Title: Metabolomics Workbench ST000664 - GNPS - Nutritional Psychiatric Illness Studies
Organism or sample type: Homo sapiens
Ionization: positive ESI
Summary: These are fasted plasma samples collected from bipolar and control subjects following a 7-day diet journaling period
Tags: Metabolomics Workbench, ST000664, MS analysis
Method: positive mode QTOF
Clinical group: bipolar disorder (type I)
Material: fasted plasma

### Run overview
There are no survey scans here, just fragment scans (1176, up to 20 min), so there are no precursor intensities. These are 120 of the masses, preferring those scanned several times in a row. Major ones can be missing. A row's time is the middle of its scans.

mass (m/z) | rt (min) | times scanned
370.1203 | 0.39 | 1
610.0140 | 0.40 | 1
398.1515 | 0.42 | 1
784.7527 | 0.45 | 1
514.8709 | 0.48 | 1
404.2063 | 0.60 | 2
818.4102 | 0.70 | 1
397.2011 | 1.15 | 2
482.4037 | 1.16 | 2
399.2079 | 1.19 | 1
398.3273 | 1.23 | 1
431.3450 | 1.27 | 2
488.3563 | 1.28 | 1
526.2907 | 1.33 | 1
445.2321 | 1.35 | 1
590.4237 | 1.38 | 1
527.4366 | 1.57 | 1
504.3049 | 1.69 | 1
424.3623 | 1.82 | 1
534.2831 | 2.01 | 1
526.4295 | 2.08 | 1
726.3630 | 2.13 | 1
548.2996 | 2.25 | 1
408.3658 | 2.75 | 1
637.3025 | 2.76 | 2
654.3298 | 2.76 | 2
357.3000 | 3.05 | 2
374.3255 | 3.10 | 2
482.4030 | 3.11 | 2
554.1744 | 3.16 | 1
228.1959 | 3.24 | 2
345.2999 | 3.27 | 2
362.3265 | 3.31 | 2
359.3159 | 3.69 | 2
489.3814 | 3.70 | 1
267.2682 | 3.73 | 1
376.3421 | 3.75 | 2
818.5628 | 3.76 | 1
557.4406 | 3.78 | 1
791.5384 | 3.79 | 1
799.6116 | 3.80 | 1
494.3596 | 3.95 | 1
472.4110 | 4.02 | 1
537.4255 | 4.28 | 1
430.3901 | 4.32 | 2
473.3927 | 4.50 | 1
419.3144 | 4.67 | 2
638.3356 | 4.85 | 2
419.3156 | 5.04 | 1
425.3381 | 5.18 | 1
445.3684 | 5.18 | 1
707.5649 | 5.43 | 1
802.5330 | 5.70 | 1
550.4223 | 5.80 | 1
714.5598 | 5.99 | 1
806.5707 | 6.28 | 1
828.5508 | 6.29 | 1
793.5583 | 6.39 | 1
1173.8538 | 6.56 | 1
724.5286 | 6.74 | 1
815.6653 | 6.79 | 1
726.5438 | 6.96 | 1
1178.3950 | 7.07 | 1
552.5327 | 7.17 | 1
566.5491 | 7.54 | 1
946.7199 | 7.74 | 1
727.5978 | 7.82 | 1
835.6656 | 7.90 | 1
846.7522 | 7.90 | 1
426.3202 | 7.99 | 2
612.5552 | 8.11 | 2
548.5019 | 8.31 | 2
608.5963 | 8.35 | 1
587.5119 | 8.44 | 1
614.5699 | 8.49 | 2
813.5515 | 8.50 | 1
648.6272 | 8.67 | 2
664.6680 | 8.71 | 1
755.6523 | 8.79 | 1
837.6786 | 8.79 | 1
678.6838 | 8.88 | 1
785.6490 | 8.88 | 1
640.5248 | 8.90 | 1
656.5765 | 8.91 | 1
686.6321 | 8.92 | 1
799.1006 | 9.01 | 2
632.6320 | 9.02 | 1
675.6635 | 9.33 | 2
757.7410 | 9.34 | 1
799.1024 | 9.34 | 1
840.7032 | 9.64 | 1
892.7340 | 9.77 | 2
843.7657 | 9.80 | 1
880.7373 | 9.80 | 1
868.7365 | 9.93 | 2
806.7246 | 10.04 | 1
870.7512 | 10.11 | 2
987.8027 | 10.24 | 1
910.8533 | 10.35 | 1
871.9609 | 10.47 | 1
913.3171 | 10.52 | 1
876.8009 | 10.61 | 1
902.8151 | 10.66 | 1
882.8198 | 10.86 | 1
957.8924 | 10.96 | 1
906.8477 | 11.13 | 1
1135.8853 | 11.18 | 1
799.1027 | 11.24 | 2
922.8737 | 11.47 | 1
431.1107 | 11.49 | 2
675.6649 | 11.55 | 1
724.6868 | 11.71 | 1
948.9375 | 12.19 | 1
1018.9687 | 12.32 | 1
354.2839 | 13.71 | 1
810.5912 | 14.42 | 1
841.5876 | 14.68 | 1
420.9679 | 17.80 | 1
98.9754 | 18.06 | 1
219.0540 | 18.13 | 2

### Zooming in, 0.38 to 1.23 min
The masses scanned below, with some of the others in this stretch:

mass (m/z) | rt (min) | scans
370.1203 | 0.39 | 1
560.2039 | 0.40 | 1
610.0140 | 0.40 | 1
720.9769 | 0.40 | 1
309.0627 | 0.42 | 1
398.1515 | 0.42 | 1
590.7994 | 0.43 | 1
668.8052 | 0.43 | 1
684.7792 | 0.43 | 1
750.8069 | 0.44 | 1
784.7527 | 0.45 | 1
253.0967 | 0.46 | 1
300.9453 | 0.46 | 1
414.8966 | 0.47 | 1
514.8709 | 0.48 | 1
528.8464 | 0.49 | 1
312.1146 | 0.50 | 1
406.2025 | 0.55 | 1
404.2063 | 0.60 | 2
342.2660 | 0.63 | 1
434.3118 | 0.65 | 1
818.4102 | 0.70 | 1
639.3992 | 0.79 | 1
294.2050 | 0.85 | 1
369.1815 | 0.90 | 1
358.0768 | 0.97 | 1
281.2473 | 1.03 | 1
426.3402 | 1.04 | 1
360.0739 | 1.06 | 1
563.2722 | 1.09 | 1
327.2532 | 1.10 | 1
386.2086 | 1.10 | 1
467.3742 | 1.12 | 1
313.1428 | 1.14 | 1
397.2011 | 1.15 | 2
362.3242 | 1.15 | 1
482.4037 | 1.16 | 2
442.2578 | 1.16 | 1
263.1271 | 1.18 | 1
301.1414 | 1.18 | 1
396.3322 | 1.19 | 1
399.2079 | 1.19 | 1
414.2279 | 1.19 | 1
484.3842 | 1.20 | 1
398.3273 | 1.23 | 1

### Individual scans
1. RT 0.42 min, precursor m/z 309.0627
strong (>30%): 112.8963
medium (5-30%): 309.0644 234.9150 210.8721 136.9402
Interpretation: Reads as inorganic or metal-containing ion.

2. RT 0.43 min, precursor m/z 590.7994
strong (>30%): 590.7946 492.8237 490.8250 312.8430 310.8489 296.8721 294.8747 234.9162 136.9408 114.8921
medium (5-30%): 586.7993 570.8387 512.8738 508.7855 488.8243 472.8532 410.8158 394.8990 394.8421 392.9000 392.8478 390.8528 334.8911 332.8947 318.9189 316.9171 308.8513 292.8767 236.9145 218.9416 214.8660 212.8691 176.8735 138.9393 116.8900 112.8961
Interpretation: Reads as inorganic or metal-containing ion.

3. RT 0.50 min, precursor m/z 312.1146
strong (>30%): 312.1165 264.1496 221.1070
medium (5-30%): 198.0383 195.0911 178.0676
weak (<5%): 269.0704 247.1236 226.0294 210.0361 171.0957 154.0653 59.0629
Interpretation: [M+H]+ of C17H17N3OS, probably 6-piperazin-1-ylbenzo[b][1,4]benzothiazepine 11-oxide, O=S1c2ccccc2N=C(N2CCNCC2)c2ccccc21. Class: Benzothiazepines.
Candidates for C17H17N3OS [M+H]+, with the chance of each:
6-piperazin-1-ylbenzo[b][1,4]benzothiazepine 11-oxide, O=S1c2ccccc2N=C(N2CCNCC2)c2ccccc21 (0.75)
none of these (0.25)
Peak assignments:
154.0653: C11H8N+ (loss of C6H10N2OS)
178.0676: C10H12NS+ (loss of C7H6N2O)
195.0911: C13H11N2+ (loss of C4H7NOS)
198.0383: C12H8NS+ (loss of C5H10N2O)
210.0361: C13H8NS+ (loss of C4H10N2O)
221.1070: C15H13N2+ (loss of C2H5NOS)
247.1236: C17H15N2+ (loss of H3NOS)
264.1496: C17H18N3+ (loss of OS)
312.1165: C17H18N3OS+ precursor

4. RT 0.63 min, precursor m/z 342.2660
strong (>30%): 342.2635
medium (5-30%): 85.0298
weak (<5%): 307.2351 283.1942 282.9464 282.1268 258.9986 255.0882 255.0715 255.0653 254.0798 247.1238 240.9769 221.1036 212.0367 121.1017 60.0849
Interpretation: Composition C19H36NO4+; not identified further. A better scan would help confirm this.

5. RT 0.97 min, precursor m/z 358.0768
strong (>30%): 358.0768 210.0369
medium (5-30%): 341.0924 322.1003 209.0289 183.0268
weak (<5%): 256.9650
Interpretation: Candidate ion formulas, none certain: C18H17ClN3OS+, score 0.81. Top candidate: [M+H]+ of C18H16ClN3OS. If C18H17ClN3OS+: fragments: 322.1003 C18H16N3OS+, 210.0369 C13H8NS+, 183.0268 C12H7S+. Mass differences fit HCl to 322.1003.

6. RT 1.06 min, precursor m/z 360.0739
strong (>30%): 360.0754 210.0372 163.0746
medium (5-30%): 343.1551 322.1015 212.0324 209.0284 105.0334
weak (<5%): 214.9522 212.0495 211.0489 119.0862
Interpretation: Candidate ion formulas, none certain: C14H18NO8S+, score 0.28.

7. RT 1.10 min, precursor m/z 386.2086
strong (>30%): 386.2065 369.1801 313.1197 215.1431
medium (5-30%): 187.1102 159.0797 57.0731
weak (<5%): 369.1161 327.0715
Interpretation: Candidate ion formulas, none certain: C21H28N3O4+, score 0.30.

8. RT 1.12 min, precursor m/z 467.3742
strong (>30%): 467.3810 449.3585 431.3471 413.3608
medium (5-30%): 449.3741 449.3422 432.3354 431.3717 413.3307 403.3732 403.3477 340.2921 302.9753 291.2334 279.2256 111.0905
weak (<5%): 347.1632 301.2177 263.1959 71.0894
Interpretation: Ion formula probably C28H51O5+. A better scan would help confirm this.

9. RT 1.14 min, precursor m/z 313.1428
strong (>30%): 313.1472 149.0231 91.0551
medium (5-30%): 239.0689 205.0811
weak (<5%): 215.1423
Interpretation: Likely Benzyl butyl phthalate, CCCCOC(=O)c1ccccc1C(=O)OCc1ccccc1 or a close isomer (C19H20O4, [M+H]+). Class: Benzene and substituted derivatives.
Candidates for C19H20O4 [M+H]+, with the chance of each:
Benzyl butyl phthalate, CCCCOC(=O)c1ccccc1C(=O)OCc1ccccc1 (0.46)
none of these (0.54)
Peak assignments:
91.0551: C7H7+
149.0231: C8H5O3+ (loss of C11H16O)
215.1423: C15H19O+ (loss of C4H2O3)
239.0689: C15H11O3+ (loss of C4H10O)
313.1472: C19H21O4+ precursor

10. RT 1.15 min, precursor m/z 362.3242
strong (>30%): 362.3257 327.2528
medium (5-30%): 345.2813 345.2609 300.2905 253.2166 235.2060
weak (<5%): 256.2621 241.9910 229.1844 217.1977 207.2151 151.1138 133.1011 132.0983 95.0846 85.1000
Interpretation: Ion formula probably C20H44NO4+.

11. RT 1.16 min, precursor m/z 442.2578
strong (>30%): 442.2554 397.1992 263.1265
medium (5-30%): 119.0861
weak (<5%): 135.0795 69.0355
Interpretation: Candidate ion formulas, none certain: C26H36NO5+, score 0.73. If C26H36NO5+: fragments: 397.1992 C24H29O5+, 263.1265 C15H19O4+, 135.0795 C9H11O+, 119.0861 C9H11+. Mass differences fit C2H7N to 397.1992.

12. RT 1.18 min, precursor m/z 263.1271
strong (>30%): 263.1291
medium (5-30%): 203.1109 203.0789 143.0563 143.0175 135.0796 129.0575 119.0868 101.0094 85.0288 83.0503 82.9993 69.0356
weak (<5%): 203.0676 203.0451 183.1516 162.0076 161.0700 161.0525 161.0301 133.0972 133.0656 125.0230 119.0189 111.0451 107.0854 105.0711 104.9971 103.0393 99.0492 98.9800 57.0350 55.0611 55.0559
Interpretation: Ion formula probably C15H19O4+. A better scan would help confirm this.

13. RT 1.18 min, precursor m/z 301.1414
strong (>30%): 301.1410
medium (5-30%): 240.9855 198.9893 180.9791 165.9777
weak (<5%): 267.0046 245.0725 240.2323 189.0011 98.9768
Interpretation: Ion formula probably C16H22NaO4+.

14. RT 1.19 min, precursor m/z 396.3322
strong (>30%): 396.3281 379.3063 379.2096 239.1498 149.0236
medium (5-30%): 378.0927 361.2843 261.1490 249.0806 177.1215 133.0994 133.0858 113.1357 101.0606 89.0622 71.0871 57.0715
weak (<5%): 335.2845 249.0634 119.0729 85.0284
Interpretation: Mass differences fit NH3 to 379.3063. Low-mass fragments fit 101.0606 C5H9O2+.

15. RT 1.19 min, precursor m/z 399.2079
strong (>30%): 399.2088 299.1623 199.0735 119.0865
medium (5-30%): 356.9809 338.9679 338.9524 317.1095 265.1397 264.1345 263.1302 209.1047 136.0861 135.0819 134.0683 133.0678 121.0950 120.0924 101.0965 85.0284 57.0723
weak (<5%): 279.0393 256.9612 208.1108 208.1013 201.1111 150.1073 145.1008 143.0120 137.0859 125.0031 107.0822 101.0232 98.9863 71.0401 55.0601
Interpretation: Low-mass fragments fit 119.0865 C9H11+, 85.0284 C4H5O2+.

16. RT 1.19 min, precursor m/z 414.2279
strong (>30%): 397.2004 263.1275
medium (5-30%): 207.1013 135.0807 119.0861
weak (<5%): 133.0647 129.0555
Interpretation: Ion C24H32NO5+, likely [M+NH4]+ of C24H28O5; structure open.
Peak assignments:
119.0861: C9H11+
129.0555: C6H9O3+
133.0647: C9H9O+
135.0807: C9H11O+
207.1013: C12H15O3+
263.1275: C15H19O4+ (loss of C9H13NO)
397.2004: C24H29O5+ (loss of NH3)

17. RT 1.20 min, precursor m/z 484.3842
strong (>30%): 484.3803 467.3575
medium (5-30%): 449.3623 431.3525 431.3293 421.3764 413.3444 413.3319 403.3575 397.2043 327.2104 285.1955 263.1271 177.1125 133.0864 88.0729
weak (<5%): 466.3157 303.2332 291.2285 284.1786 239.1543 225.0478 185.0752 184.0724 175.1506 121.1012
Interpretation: Mass differences fit NH3 to 467.3575. Low-mass fragments fit 121.1012 C9H13+.

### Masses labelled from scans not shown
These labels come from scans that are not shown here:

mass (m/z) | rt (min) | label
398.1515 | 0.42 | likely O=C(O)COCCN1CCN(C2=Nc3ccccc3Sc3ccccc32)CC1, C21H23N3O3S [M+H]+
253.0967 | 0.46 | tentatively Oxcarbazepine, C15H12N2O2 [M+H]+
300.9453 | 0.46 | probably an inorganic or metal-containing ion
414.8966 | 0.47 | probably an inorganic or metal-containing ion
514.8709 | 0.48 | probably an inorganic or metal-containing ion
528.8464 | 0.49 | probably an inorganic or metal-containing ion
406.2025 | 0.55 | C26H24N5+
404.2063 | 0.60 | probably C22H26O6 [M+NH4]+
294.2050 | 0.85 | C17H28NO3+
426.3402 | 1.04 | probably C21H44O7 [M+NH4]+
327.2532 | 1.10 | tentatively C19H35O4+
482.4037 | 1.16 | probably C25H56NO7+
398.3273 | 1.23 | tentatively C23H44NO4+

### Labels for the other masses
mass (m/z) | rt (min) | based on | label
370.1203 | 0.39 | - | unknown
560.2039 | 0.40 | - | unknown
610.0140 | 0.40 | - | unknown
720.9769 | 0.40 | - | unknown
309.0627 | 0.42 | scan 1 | probably an inorganic or metal-containing ion
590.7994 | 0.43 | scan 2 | probably an inorganic or metal-containing ion
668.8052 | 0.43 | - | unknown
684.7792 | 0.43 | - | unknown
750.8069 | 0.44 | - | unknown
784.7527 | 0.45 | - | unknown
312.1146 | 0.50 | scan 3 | likely 6-piperazin-1-ylbenzo[b][1,4]benzothiazepine 11-oxide, C17H17N3OS [M+H]+
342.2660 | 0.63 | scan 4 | probably C19H36NO4+
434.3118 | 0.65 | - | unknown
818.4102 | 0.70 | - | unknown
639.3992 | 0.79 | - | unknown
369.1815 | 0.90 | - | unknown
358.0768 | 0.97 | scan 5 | unknown
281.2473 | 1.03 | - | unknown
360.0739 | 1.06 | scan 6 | unknown
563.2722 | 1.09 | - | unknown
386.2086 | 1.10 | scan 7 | unknown
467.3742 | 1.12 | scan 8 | tentatively C28H51O5+
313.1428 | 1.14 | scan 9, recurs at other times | likely Benzyl butyl phthalate or an isomer, C19H20O4 [M+H]+, usually a lab contaminant (perhaps background, or a peak's tail)
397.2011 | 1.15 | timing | probably [M+H]+ of the molecule that gives 414.2279 (C24H28O5)
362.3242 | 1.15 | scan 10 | tentatively C20H44NO4+
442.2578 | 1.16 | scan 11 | unknown
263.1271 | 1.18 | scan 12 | tentatively C15H19O4+
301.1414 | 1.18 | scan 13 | tentatively C16H22NaO4+
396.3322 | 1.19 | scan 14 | unknown
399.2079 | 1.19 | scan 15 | unknown
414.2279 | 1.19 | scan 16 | probably C24H28O5 [M+NH4]+
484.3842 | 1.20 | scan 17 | unknown

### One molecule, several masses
- At 1.19 min, 2 masses probably come from one molecule, C24H28O5: 414.2279 [M+NH4]+ and 397.2011 [M+H]+.